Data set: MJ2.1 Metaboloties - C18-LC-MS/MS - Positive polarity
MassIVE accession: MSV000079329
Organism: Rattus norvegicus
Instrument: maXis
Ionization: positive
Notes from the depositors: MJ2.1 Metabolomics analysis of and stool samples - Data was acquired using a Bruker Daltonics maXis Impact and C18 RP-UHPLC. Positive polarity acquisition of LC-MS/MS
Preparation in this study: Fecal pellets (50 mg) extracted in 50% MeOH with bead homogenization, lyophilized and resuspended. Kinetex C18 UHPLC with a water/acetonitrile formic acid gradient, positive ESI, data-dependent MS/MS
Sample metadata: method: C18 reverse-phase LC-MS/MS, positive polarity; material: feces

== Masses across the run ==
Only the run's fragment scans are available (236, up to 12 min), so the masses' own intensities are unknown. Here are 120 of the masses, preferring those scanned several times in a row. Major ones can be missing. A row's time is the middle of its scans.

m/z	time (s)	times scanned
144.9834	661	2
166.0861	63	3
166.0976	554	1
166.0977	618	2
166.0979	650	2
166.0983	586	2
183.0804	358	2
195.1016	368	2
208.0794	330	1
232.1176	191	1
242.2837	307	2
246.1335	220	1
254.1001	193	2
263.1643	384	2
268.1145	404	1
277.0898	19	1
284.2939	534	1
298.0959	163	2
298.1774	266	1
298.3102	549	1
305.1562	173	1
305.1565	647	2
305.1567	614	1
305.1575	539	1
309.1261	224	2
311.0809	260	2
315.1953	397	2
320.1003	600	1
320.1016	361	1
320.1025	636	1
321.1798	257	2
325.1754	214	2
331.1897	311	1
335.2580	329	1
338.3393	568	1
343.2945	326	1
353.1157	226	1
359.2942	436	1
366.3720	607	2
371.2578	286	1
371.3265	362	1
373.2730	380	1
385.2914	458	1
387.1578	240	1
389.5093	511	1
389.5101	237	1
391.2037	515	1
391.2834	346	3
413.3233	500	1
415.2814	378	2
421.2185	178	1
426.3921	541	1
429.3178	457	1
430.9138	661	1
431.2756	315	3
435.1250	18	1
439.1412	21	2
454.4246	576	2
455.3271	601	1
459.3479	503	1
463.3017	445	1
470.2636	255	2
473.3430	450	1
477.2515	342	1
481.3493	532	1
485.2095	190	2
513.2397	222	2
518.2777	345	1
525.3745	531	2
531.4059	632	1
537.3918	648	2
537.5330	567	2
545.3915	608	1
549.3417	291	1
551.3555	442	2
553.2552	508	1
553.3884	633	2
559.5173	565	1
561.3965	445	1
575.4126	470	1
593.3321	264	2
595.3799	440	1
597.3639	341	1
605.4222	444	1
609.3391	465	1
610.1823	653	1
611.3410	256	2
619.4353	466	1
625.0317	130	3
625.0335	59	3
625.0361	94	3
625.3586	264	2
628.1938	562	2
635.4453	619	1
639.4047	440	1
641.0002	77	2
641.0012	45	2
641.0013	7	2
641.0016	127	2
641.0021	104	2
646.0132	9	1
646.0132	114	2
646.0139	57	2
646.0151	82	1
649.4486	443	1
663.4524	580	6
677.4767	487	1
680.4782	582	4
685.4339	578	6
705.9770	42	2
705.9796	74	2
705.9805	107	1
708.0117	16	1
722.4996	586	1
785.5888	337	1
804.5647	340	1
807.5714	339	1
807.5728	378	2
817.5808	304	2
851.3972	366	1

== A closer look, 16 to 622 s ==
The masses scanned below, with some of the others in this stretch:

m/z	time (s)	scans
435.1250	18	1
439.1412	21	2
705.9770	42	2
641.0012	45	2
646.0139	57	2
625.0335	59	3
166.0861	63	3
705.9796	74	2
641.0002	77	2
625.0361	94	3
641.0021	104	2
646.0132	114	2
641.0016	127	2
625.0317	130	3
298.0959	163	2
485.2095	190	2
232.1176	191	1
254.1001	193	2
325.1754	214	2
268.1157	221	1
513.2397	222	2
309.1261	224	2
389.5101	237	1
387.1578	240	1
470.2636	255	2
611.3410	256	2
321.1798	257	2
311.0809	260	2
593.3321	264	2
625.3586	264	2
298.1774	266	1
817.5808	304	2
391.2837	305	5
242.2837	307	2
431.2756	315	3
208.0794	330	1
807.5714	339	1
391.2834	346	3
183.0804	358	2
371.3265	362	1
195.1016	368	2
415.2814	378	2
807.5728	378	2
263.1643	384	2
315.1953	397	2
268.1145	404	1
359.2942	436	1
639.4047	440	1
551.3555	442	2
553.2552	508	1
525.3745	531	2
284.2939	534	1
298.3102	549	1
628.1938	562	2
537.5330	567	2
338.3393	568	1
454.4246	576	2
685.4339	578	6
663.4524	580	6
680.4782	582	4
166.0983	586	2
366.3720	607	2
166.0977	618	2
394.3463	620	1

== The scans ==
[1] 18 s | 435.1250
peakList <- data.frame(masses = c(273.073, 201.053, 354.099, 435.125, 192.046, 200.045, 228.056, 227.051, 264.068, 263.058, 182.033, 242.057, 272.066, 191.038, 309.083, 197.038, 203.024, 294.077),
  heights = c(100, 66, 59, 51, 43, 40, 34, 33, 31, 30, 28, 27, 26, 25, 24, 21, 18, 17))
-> Precursor loses C6H10O5 to 273.073. Candidate ion formulas, none certain: C20H24ClN4O3S+ 0.11.

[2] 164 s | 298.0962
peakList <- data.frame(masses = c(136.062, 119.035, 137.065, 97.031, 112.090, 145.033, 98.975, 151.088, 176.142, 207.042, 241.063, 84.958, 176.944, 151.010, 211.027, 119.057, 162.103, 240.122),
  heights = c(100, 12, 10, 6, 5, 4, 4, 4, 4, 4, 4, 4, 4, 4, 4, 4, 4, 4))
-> Likely formula C11H15N5O3S ([M+H]+, ion C11H16N5O3S+).
Peak formulas, by exact mass:
- 119.035 = C5H3N4+
- 136.062 = C5H6N5+
Candidates for C11H15N5O3S [M+H]+, with the chance of each:
- 0.28 5'-methylthioadenosine, CSCC1OC(n2cnc3c(N)ncnc32)C(O)C1O
- 0.72 none of these

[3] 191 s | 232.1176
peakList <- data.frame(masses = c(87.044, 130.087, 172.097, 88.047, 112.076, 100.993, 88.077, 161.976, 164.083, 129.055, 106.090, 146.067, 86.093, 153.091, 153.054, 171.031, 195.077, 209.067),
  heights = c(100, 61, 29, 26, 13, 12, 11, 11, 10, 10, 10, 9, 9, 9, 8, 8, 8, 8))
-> The ion is C10H18NO5+.
Peak formulas, by exact mass:
- 87.044 = C4H7O2+
- 112.076 = C6H10NO+
- 129.055 = C6H9O3+
- 130.087 = C6H12NO2+
- 153.054 = C8H9O3+
- 153.091 = C9H13O2+ (CH5NO3 lost)
- 172.097 = C8H14NO3+ (C2H4O2 lost)
Candidates for C10H17NO5 [M+H]+, with the chance of each:
- 0.40 2-[acetyl(2-acetyloxyethyl)amino]ethyl acetate, CC(=O)OCCN(CCOC(C)=O)C(C)=O
- 0.60 none of these

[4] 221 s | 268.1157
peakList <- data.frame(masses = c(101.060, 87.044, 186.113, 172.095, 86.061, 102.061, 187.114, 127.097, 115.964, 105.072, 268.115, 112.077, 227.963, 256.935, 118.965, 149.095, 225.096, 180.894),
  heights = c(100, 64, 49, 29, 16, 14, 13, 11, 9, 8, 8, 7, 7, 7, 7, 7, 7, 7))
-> The ion is C11H19NNaO5+. Another ion of the same compound would help confirm this.
Peak formulas, by exact mass:
- 87.044 = C4H7O2+
- 101.060 = C5H9O2+
- 149.095 = C10H13O+
- 172.095 = C6H15NNaO3+ (C5H4O2 lost)
- 186.113 = C9H16NO3+ (C2H3NaO2 lost)
- 268.115 = C11H19NNaO5+ (precursor)

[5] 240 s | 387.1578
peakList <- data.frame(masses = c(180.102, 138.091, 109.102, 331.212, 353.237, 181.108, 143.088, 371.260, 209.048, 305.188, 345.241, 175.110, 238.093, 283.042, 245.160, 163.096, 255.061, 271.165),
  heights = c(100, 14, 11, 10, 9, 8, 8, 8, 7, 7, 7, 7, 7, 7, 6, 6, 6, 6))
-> Tentative composition C17H27N2O6S+.
Peak formulas, by exact mass:
- 109.102 = C8H13+
- 138.091 = C8H12NO+
- 143.088 = C8H15S+
- 163.096 = C7H15O4+
- 180.102 = C10H14NO2+
- 209.048 = C7H13O5S+
- 255.061 = C10H11N2O6+
- 271.165 = C13H23N2O4+

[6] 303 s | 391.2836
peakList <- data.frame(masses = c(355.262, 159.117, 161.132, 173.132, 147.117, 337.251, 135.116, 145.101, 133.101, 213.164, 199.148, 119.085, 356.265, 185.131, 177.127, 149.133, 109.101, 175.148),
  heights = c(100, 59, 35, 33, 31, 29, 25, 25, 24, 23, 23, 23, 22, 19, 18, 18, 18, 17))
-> Likely formula C24H38O4 ([M+H]+, ion C24H39O4+).
Peak formulas, by exact mass:
- 109.101 = C8H13+
- 119.085 = C9H11+
- 133.101 = C10H13+
- 135.116 = C10H15+
- 145.101 = C11H13+
- 147.117 = C11H15+
- 149.133 = C11H17+
- 159.117 = C12H15+
- 161.132 = C12H17+
- 173.132 = C13H17+
- 175.148 = C13H19+
- 177.127 = C12H17O+
- 199.148 = C15H19+
- 213.164 = C16H21+
- 337.251 = C24H33O+ (3 H2O lost)
- 355.262 = C24H35O2+ (2 H2O lost)
Candidates, with the chance of each:
- 0.16 CC(CCC(=O)O)C1CCC2C3CC(=O)C4CC(O)CCC4(C)C3CCC12C as [M+H]+
- 0.06 3beta,7beta-Dihydroxychol-5-en-24-oic Acid, CC(CCC(=O)O)C1CCC2C3C(O)C=C4CC(O)CCC4(C)C3CCC12C as [M+H]+
- 0.04 Muricholic acid, CC(CCC(=O)O)C1CCC2C3C(O)C(O)C4CC(O)CCC4(C)C3CCC12C as [M+H-H2O]+
- 0.04 12alpha-hydroxy-3-oxo-5beta-cholan-24-oate, CC(CCC(=O)O)C1CCC2C3CCC4CC(=O)CCC4(C)C3CC(O)C12C as [M+H]+
- 0.70 none of these

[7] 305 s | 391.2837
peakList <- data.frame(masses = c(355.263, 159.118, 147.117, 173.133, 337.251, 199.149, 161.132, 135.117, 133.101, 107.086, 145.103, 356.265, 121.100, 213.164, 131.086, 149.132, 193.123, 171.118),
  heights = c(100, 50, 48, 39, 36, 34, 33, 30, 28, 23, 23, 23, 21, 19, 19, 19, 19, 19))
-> Likely formula C24H38O4 ([M+H]+, ion C24H39O4+).
Peak formulas, by exact mass:
- 107.086 = C8H11+
- 121.100 = C9H13+
- 131.086 = C10H11+
- 133.101 = C10H13+
- 135.117 = C10H15+
- 147.117 = C11H15+
- 149.132 = C11H17+
- 159.118 = C12H15+
- 161.132 = C12H17+
- 173.133 = C13H17+
- 193.123 = C12H17O2+
- 199.149 = C15H19+
- 213.164 = C16H21+
- 355.263 = C24H35O2+ (2 H2O lost)
Candidates, with the chance of each:
- 0.16 CC(CCC(=O)O)C1CCC2C3CC(=O)C4CC(O)CCC4(C)C3CCC12C as [M+H]+
- 0.06 3beta,7beta-Dihydroxychol-5-en-24-oic Acid, CC(CCC(=O)O)C1CCC2C3C(O)C=C4CC(O)CCC4(C)C3CCC12C as [M+H]+
- 0.04 Muricholic acid, CC(CCC(=O)O)C1CCC2C3C(O)C(O)C4CC(O)CCC4(C)C3CCC12C as [M+H-H2O]+
- 0.04 12alpha-hydroxy-3-oxo-5beta-cholan-24-oate, CC(CCC(=O)O)C1CCC2C3CCC4CC(=O)CCC4(C)C3CC(O)C12C as [M+H]+
- 0.70 none of these

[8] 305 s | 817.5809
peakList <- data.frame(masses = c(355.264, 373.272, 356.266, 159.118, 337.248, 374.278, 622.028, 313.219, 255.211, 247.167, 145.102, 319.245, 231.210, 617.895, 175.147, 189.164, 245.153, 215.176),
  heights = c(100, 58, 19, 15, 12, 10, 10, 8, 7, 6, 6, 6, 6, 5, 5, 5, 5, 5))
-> The ion is C48H81O10+. Class: Steroids and steroid derivatives.
Peak formulas, by exact mass:
- 145.102 = C11H13+
- 189.164 = C14H21+
- 231.210 = C17H27+
- 245.153 = C16H21O2+
- 255.211 = C19H27+
- 355.264 = C24H35O2+
- 373.272 = C24H37O3+

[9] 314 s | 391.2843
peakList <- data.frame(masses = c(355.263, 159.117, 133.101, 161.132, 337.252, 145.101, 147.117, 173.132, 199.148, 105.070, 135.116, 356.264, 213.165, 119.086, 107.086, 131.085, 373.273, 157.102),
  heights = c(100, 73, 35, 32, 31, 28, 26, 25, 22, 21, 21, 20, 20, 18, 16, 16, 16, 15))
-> Likely formula C24H38O4 ([M+H]+, ion C24H39O4+). Class: Steroids and steroid derivatives.
Peak formulas, by exact mass:
- 105.070 = C8H9+
- 107.086 = C8H11+
- 119.086 = C9H11+
- 131.085 = C10H11+
- 133.101 = C10H13+
- 135.116 = C10H15+
- 145.101 = C11H13+
- 147.117 = C11H15+
- 157.102 = C12H13+
- 159.117 = C12H15+
- 161.132 = C12H17+
- 173.132 = C13H17+
- 199.148 = C15H19+
- 213.165 = C16H21+
- 337.252 = C24H33O+ (3 H2O lost)
- 355.263 = C24H35O2+ (2 H2O lost)
- 373.273 = C24H37O3+ (H2O lost)
Candidates, with the chance of each:
- 0.16 CC(CCC(=O)O)C1CCC2C3CC(=O)C4CC(O)CCC4(C)C3CCC12C as [M+H]+
- 0.06 3beta,7beta-Dihydroxychol-5-en-24-oic Acid, CC(CCC(=O)O)C1CCC2C3C(O)C=C4CC(O)CCC4(C)C3CCC12C as [M+H]+
- 0.04 Muricholic acid, CC(CCC(=O)O)C1CCC2C3C(O)C(O)C4CC(O)CCC4(C)C3CCC12C as [M+H-H2O]+
- 0.04 12alpha-hydroxy-3-oxo-5beta-cholan-24-oate, CC(CCC(=O)O)C1CCC2C3CCC4CC(=O)CCC4(C)C3CC(O)C12C as [M+H]+
- 0.70 none of these

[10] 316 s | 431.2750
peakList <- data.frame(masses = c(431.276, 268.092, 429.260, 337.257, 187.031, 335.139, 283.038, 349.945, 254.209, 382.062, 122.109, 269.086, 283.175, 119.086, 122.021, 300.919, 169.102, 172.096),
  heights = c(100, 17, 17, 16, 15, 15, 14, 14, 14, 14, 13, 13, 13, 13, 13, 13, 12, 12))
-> Tentative composition C24H40NaO5+. A better scan would help confirm this. Much of the strong signal is not assigned to this ion.

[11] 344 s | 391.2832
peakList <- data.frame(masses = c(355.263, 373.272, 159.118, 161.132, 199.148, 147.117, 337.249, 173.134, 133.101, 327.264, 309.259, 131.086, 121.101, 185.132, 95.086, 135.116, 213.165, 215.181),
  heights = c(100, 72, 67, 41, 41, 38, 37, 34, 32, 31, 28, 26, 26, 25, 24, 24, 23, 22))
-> Likely formula C24H38O4 ([M+H]+, ion C24H39O4+).
Peak formulas, by exact mass:
- 95.086 = C7H11+
- 121.101 = C9H13+
- 131.086 = C10H11+
- 133.101 = C10H13+
- 135.116 = C10H15+
- 147.117 = C11H15+
- 159.118 = C12H15+
- 161.132 = C12H17+
- 185.132 = C14H17+
- 199.148 = C15H19+
- 309.259 = C23H33+
- 355.263 = C24H35O2+ (2 H2O lost)
- 373.272 = C24H37O3+ (H2O lost)
Candidates for C24H38O4 [M+H]+, with the chance of each:
- 0.09 CC(CCC(=O)O)C1CCC2C3CC(=O)C4CC(O)CCC4(C)C3CCC12C
- 0.05 3beta,7beta-Dihydroxychol-5-en-24-oic Acid, CC(CCC(=O)O)C1CCC2C3C(O)C=C4CC(O)CCC4(C)C3CCC12C
- 0.86 none of these

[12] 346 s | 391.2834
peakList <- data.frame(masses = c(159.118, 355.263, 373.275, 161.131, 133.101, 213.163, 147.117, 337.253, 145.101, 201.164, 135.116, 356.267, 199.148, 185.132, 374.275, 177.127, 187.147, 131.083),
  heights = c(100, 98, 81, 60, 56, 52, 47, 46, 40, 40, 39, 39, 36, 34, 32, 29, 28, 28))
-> Likely formula C24H38O4 ([M+H]+, ion C24H39O4+).
Peak formulas, by exact mass:
- 133.101 = C10H13+
- 135.116 = C10H15+
- 145.101 = C11H13+
- 147.117 = C11H15+
- 159.118 = C12H15+
- 177.127 = C12H17O+
- 185.132 = C14H17+
- 199.148 = C15H19+
- 201.164 = C15H21+
- 337.253 = C24H33O+ (3 H2O lost)
- 355.263 = C24H35O2+ (2 H2O lost)
- 373.275 = C24H37O3+ (H2O lost)
Candidates for C24H38O4 [M+H]+, with the chance of each:
- 0.09 CC(CCC(=O)O)C1CCC2C3CC(=O)C4CC(O)CCC4(C)C3CCC12C
- 0.05 3beta,7beta-Dihydroxychol-5-en-24-oic Acid, CC(CCC(=O)O)C1CCC2C3C(O)C=C4CC(O)CCC4(C)C3CCC12C
- 0.86 none of these

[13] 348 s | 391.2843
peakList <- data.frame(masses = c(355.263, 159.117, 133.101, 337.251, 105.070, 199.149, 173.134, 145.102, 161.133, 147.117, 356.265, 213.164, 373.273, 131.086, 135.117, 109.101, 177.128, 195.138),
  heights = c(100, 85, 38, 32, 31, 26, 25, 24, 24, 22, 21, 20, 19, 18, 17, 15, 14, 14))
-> Likely formula C24H38O4 ([M+H]+, ion C24H39O4+). Class: Steroids and steroid derivatives.
Peak formulas, by exact mass:
- 105.070 = C8H9+
- 109.101 = C8H13+
- 131.086 = C10H11+
- 133.101 = C10H13+
- 135.117 = C10H15+
- 145.102 = C11H13+
- 147.117 = C11H15+
- 159.117 = C12H15+
- 161.133 = C12H17+
- 177.128 = C12H17O+
- 195.138 = C12H19O2+
- 199.149 = C15H19+
- 213.164 = C16H21+
- 355.263 = C24H35O2+ (2 H2O lost)
- 373.273 = C24H37O3+ (H2O lost)
Candidates, with the chance of each:
- 0.16 CC(CCC(=O)O)C1CCC2C3CC(=O)C4CC(O)CCC4(C)C3CCC12C as [M+H]+
- 0.06 3beta,7beta-Dihydroxychol-5-en-24-oic Acid, CC(CCC(=O)O)C1CCC2C3C(O)C=C4CC(O)CCC4(C)C3CCC12C as [M+H]+
- 0.04 Muricholic acid, CC(CCC(=O)O)C1CCC2C3C(O)C(O)C4CC(O)CCC4(C)C3CCC12C as [M+H-H2O]+
- 0.04 12alpha-hydroxy-3-oxo-5beta-cholan-24-oate, CC(CCC(=O)O)C1CCC2C3CCC4CC(=O)CCC4(C)C3CC(O)C12C as [M+H]+
- 0.70 none of these

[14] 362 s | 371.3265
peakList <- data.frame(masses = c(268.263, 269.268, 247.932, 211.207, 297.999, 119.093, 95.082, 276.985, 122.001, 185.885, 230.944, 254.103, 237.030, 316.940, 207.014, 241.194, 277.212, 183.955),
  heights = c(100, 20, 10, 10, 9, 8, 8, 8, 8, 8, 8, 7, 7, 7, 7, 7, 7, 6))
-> The ion is C21H43N2O3+.
Peak formulas, by exact mass:
- 268.263 = C17H34NO+

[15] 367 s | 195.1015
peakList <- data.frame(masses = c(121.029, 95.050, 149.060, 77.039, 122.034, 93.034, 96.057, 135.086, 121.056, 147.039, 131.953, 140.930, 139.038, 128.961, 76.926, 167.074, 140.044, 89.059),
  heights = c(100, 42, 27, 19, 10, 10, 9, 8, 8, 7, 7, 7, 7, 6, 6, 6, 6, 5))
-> The ion is C11H15O3+.
Peak formulas, by exact mass:
- 77.039 = C6H5+
- 93.034 = C6H5O+
- 95.050 = C6H7O+
- 121.029 = C7H5O2+ (C4H10O lost)
- 149.060 = C9H9O2+ (C2H6O lost)
Candidates for C11H14O3 [M+H]+, with the chance of each:
- 0.11 Butyl paraben, CCCCOC(=O)c1ccc(O)cc1
- 0.08 Isobutyl 4-hydroxybenzoate, CC(C)COC(=O)c1ccc(O)cc1
- 0.05 butyl 6-oxocyclohexa-2,4-diene-1-carboxylate, CCCCOC(=O)C1C=CC=CC1=O
- 0.76 none of these

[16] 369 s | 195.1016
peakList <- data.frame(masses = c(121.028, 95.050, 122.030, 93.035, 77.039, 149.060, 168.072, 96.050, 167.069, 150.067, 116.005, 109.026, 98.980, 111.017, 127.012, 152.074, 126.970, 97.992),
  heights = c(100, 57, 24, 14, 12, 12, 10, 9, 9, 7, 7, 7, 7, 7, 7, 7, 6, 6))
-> The ion is C11H15O3+.
Peak formulas, by exact mass:
- 77.039 = C6H5+
- 95.050 = C6H7O+
- 121.028 = C7H5O2+ (C4H10O lost)
- 149.060 = C9H9O2+ (C2H6O lost)
Candidates for C11H14O3 [M+H]+, with the chance of each:
- 0.28 Butyl paraben, CCCCOC(=O)c1ccc(O)cc1
- 0.72 none of these

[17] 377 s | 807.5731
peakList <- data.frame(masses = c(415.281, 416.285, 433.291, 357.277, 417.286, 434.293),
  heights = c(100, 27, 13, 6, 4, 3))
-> The ion is C48H80NaO8+.
Peak formulas, by exact mass:
- 415.281 = C24H40NaO4+
- 433.291 = C24H42NaO5+

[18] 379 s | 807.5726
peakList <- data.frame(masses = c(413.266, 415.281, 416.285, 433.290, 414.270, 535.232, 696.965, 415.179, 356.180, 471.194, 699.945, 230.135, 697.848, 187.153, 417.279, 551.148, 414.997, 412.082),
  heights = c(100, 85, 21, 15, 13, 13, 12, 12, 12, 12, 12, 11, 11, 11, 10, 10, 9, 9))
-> The ion is C48H80NaO8+.
Peak formulas, by exact mass:
- 413.266 = C24H38NaO4+
- 415.281 = C24H40NaO4+
- 417.279 = C29H37O2+
- 433.290 = C33H37+

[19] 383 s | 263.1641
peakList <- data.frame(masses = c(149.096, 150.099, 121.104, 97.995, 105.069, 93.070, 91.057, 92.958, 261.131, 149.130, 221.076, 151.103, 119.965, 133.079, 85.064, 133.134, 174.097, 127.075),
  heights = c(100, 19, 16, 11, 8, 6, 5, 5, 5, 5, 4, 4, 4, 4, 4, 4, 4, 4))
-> The ion is C16H23O3+.
Peak formulas, by exact mass:
- 93.070 = C7H9+
- 105.069 = C8H9+
- 149.096 = C10H13O+
Candidates for C16H22O3 [M+H]+, with the chance of each:
- 0.16 CC(=CCc1c(O)cc(C)c(C)c1C)CCC(=O)O
- 0.03 Cc1cc(C)c2c(c1C)OC(C)(CCC(=O)O)CC2 (in silico)
- 0.81 none of these

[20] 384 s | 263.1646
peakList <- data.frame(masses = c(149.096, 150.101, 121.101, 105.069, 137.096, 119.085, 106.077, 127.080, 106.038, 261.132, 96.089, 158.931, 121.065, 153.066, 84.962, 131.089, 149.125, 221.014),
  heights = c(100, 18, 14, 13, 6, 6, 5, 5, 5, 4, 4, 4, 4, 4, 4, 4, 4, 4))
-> The ion is C16H23O3+.
Peak formulas, by exact mass:
- 105.069 = C8H9+
- 119.085 = C9H11+
- 121.101 = C9H13+
- 137.096 = C9H13O+
- 149.096 = C10H13O+
Candidates for C16H22O3 [M+H]+, with the chance of each:
- 0.21 CC(=CCc1c(O)cc(C)c(C)c1C)CCC(=O)O
- 0.79 none of these

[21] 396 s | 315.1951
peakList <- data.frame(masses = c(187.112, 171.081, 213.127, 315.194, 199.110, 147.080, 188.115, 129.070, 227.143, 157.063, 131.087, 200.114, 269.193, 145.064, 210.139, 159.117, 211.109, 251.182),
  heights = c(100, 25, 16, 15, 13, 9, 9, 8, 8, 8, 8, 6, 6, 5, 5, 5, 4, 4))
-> Putatively 1,4a-dimethyl-9-oxo-7-propan-2-yl-3,4,10,10a-tetrahydro-2H-phenanthrene-1-carboxylic acid (C20H26O3, [M+H]+): C1CC(C)(C(=O)O)C2CC(=O)c3cc(C(C)C)ccc3C2(C)C1 Stereochemistry is not determined.
Peak formulas, by exact mass:
- 129.070 = C10H9+
- 147.080 = C10H11O+
- 159.117 = C12H15+
- 171.081 = C12H11O+
- 187.112 = C13H15O+
- 213.127 = C15H17O+
- 227.143 = C16H19O+ (C4H8O2 lost)
- 315.194 = C20H27O3+ (precursor)

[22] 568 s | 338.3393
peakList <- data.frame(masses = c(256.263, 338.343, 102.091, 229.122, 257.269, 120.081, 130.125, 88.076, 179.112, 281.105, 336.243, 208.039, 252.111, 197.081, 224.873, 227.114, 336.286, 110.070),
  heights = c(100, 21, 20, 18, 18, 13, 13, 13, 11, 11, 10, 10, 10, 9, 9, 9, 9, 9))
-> Low-mass fragments fit 120.081 C8H10N+, 88.076 C4H10NO+.

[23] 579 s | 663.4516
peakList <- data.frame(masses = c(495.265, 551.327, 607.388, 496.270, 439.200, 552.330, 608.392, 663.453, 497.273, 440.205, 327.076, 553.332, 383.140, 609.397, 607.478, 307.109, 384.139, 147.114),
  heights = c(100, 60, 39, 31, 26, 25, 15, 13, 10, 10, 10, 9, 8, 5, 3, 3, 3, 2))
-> [M+H]+, C42H63O4P, CC(C)(C)c1ccc(OP(=O)(Oc2ccc(C(C)(C)C)cc2C(C)(C)C)Oc2ccc(C(C)(C)C)cc2C(C)(C)C)c(C(C)(C)C)c1, Tris(2,4-di-tert-butylphenyl)phosphate [level 2].
Peak formulas, by exact mass:
- 383.140 = C22H24O4P+
- 495.265 = C30H40O4P+
- 551.327 = C34H48O4P+
- 607.388 = C38H56O4P+ (C4H8 lost)
- 663.453 = C42H64O4P+ (precursor)

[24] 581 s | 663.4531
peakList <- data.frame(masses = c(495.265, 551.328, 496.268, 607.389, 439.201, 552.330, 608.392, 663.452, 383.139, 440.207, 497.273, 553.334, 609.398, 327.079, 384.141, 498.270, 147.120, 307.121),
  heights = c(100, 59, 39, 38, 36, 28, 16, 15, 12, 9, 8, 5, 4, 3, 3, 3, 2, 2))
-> [M+H]+, C42H63O4P, CC(C)(C)c1ccc(OP(=O)(Oc2ccc(C(C)(C)C)cc2C(C)(C)C)Oc2ccc(C(C)(C)C)cc2C(C)(C)C)c(C(C)(C)C)c1, Tris(2,4-di-tert-butylphenyl)phosphate [level 2].
Peak formulas, by exact mass:
- 383.139 = C22H24O4P+
- 495.265 = C30H40O4P+
- 551.328 = C34H48O4P+
- 607.389 = C38H56O4P+ (C4H8 lost)
- 663.452 = C42H64O4P+ (precursor)

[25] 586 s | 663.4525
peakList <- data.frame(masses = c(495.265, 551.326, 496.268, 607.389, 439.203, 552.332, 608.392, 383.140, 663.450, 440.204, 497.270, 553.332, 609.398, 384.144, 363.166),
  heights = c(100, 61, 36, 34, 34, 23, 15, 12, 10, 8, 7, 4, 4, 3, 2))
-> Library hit: Tris(2,4-di-tert-butylphenyl)phosphate; C42H63O4P; [M+H]+; CC(C)(C)c1ccc(OP(=O)(Oc2ccc(C(C)(C)C)cc2C(C)(C)C)Oc2ccc(C(C)(C)C)cc2C(C)(C)C)c(C(C)(C)C)c1.
Peak formulas, by exact mass:
- 383.140 = C22H24O4P+
- 439.203 = C26H32O4P+
- 495.265 = C30H40O4P+
- 551.326 = C34H48O4P+
- 607.389 = C38H56O4P+ (C4H8 lost)
- 663.450 = C42H64O4P+ (precursor)

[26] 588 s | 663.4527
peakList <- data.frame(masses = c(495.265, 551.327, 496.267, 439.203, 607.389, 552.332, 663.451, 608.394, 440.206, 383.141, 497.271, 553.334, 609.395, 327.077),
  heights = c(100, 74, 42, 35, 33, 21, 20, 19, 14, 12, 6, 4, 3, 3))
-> C42H63O4P, seen as [M+H]+. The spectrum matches Tris(2,4-di-tert-butylphenyl)phosphate, CC(C)(C)c1ccc(OP(=O)(Oc2ccc(C(C)(C)C)cc2C(C)(C)C)Oc2ccc(C(C)(C)C)cc2C(C)(C)C)c(C(C)(C)C)c1 (MSI level 2).
Peak formulas, by exact mass:
- 327.077 = C18H16O4P+
- 383.141 = C22H24O4P+
- 439.203 = C26H32O4P+
- 495.265 = C30H40O4P+
- 551.327 = C34H48O4P+
- 607.389 = C38H56O4P+ (C4H8 lost)
- 663.451 = C42H64O4P+ (precursor)

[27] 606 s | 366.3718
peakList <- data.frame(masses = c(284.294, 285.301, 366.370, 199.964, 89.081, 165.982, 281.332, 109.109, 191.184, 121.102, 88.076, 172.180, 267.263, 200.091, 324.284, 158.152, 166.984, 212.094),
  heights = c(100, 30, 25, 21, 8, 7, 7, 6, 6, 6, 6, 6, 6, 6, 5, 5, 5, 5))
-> The ion is C24H48NO+.
Peak formulas, by exact mass:
- 88.076 = C4H10NO+
- 284.294 = C18H38NO+ (C6H10 lost)
- 366.370 = C24H48NO+ (precursor)

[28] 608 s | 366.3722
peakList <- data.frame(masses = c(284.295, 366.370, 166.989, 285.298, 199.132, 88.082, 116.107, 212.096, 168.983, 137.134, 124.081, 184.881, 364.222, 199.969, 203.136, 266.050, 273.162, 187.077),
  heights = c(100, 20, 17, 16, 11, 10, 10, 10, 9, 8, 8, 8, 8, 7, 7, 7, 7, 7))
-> The ion is C24H48NO+.
Peak formulas, by exact mass:
- 116.107 = C6H14NO+
- 284.295 = C18H38NO+ (C6H10 lost)
- 366.370 = C24H48NO+ (precursor)

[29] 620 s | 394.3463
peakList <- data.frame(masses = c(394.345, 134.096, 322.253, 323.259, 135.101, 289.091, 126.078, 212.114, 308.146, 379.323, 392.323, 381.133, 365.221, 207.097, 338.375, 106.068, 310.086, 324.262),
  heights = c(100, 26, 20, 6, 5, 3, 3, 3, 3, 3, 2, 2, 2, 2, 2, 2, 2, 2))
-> Tentatively DODPA, CC(C)(C)CC(C)(C)c1ccc(Nc2ccc(C(C)(C)CC(C)(C)C)cc2)cc1 or a related isomer (C28H43N, [M+H]+).
Peak formulas, by exact mass:
- 134.096 = C9H12N+
- 322.253 = C23H32N+ (C5H12 lost)
- 323.259 = C23H33N+•
- 394.345 = C28H44N+ (precursor)
Candidates for C28H43N [M+H]+, with the chance of each:
- 0.47 DODPA, CC(C)(C)CC(C)(C)c1ccc(Nc2ccc(C(C)(C)CC(C)(C)C)cc2)cc1
- 0.04 CCC(C)CC(C)(C)c1ccc(Nc2ccc(C(C)(C)CC(C)(C)C)cc2)cc1
- 0.49 none of these

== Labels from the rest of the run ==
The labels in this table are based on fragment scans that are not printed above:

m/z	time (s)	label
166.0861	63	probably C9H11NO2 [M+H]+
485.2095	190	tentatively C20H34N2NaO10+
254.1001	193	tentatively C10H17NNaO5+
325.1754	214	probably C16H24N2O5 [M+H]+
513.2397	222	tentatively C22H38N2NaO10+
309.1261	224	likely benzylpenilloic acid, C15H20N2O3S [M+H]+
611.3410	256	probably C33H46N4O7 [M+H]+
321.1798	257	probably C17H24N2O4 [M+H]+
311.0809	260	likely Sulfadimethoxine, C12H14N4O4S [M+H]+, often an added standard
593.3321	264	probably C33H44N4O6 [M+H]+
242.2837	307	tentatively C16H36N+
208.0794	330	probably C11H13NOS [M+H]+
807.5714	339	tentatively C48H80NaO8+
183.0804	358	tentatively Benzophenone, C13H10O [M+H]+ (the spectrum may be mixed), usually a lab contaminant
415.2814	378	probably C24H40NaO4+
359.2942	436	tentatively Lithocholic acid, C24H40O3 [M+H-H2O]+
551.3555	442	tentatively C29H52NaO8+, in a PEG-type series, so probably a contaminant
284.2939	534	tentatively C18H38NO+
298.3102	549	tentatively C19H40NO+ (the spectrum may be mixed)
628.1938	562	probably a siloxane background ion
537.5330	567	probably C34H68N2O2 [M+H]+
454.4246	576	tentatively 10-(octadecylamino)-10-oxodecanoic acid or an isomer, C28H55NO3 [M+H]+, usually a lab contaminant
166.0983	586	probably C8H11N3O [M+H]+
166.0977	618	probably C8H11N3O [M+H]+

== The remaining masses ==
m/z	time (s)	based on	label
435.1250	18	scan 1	unassigned
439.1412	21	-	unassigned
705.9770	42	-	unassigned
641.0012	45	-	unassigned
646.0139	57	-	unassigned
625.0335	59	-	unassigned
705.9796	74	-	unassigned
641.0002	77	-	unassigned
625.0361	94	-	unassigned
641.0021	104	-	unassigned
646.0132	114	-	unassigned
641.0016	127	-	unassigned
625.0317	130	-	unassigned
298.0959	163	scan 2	probably C11H15N5O3S [M+H]+
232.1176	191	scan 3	C10H18NO5+
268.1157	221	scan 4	probably C11H19NNaO5+
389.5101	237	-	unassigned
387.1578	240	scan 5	tentatively C17H27N2O6S+
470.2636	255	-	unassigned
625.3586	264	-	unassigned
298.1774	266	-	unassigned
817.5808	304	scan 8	C48H81O10+
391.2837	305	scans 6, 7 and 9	probably C24H38O4 [M+H]+
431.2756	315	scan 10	tentatively C24H40NaO5+ (the spectrum may be mixed)
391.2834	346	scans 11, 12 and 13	probably C24H38O4 [M+H]+
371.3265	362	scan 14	C21H43N2O3+
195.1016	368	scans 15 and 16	C11H15O3+
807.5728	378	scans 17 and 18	C48H80NaO8+
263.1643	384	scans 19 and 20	C16H23O3+
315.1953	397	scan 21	putatively 1,4a-dimethyl-9-oxo-7-propan-2-yl-3,4,10,10a-tetrahydro-2H-phenanthrene-1-carboxylic acid, C20H26O3 [M+H]+
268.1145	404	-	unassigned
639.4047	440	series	likely a PEG-type polymer or detergent, in a series 44.026 Da apart in neutral mass
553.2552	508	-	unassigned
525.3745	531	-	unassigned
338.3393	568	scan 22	unassigned
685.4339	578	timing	probably [M+Na]+ of the molecule that gives 663.4524 (putatively Tris(2,4-di-tert-butylphenyl)phosphate), usually a lab contaminant
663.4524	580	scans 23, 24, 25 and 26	putatively Tris(2,4-di-tert-butylphenyl)phosphate, C42H63O4P [M+H]+, usually a lab contaminant
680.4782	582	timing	probably [M+NH4]+ of the molecule that gives 663.4524 (putatively Tris(2,4-di-tert-butylphenyl)phosphate), usually a lab contaminant
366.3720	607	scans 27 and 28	C24H48NO+
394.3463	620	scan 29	tentatively DODPA or an isomer, C28H43N [M+H]+, usually a lab contaminant

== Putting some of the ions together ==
- At 580 s, 3 masses probably come from one molecule, putatively Tris(2,4-di-tert-butylphenyl)phosphate (C42H63O4P), usually a lab contaminant: 663.4524 [M+H]+, 685.4339 [M+Na]+ and 680.4782 [M+NH4]+.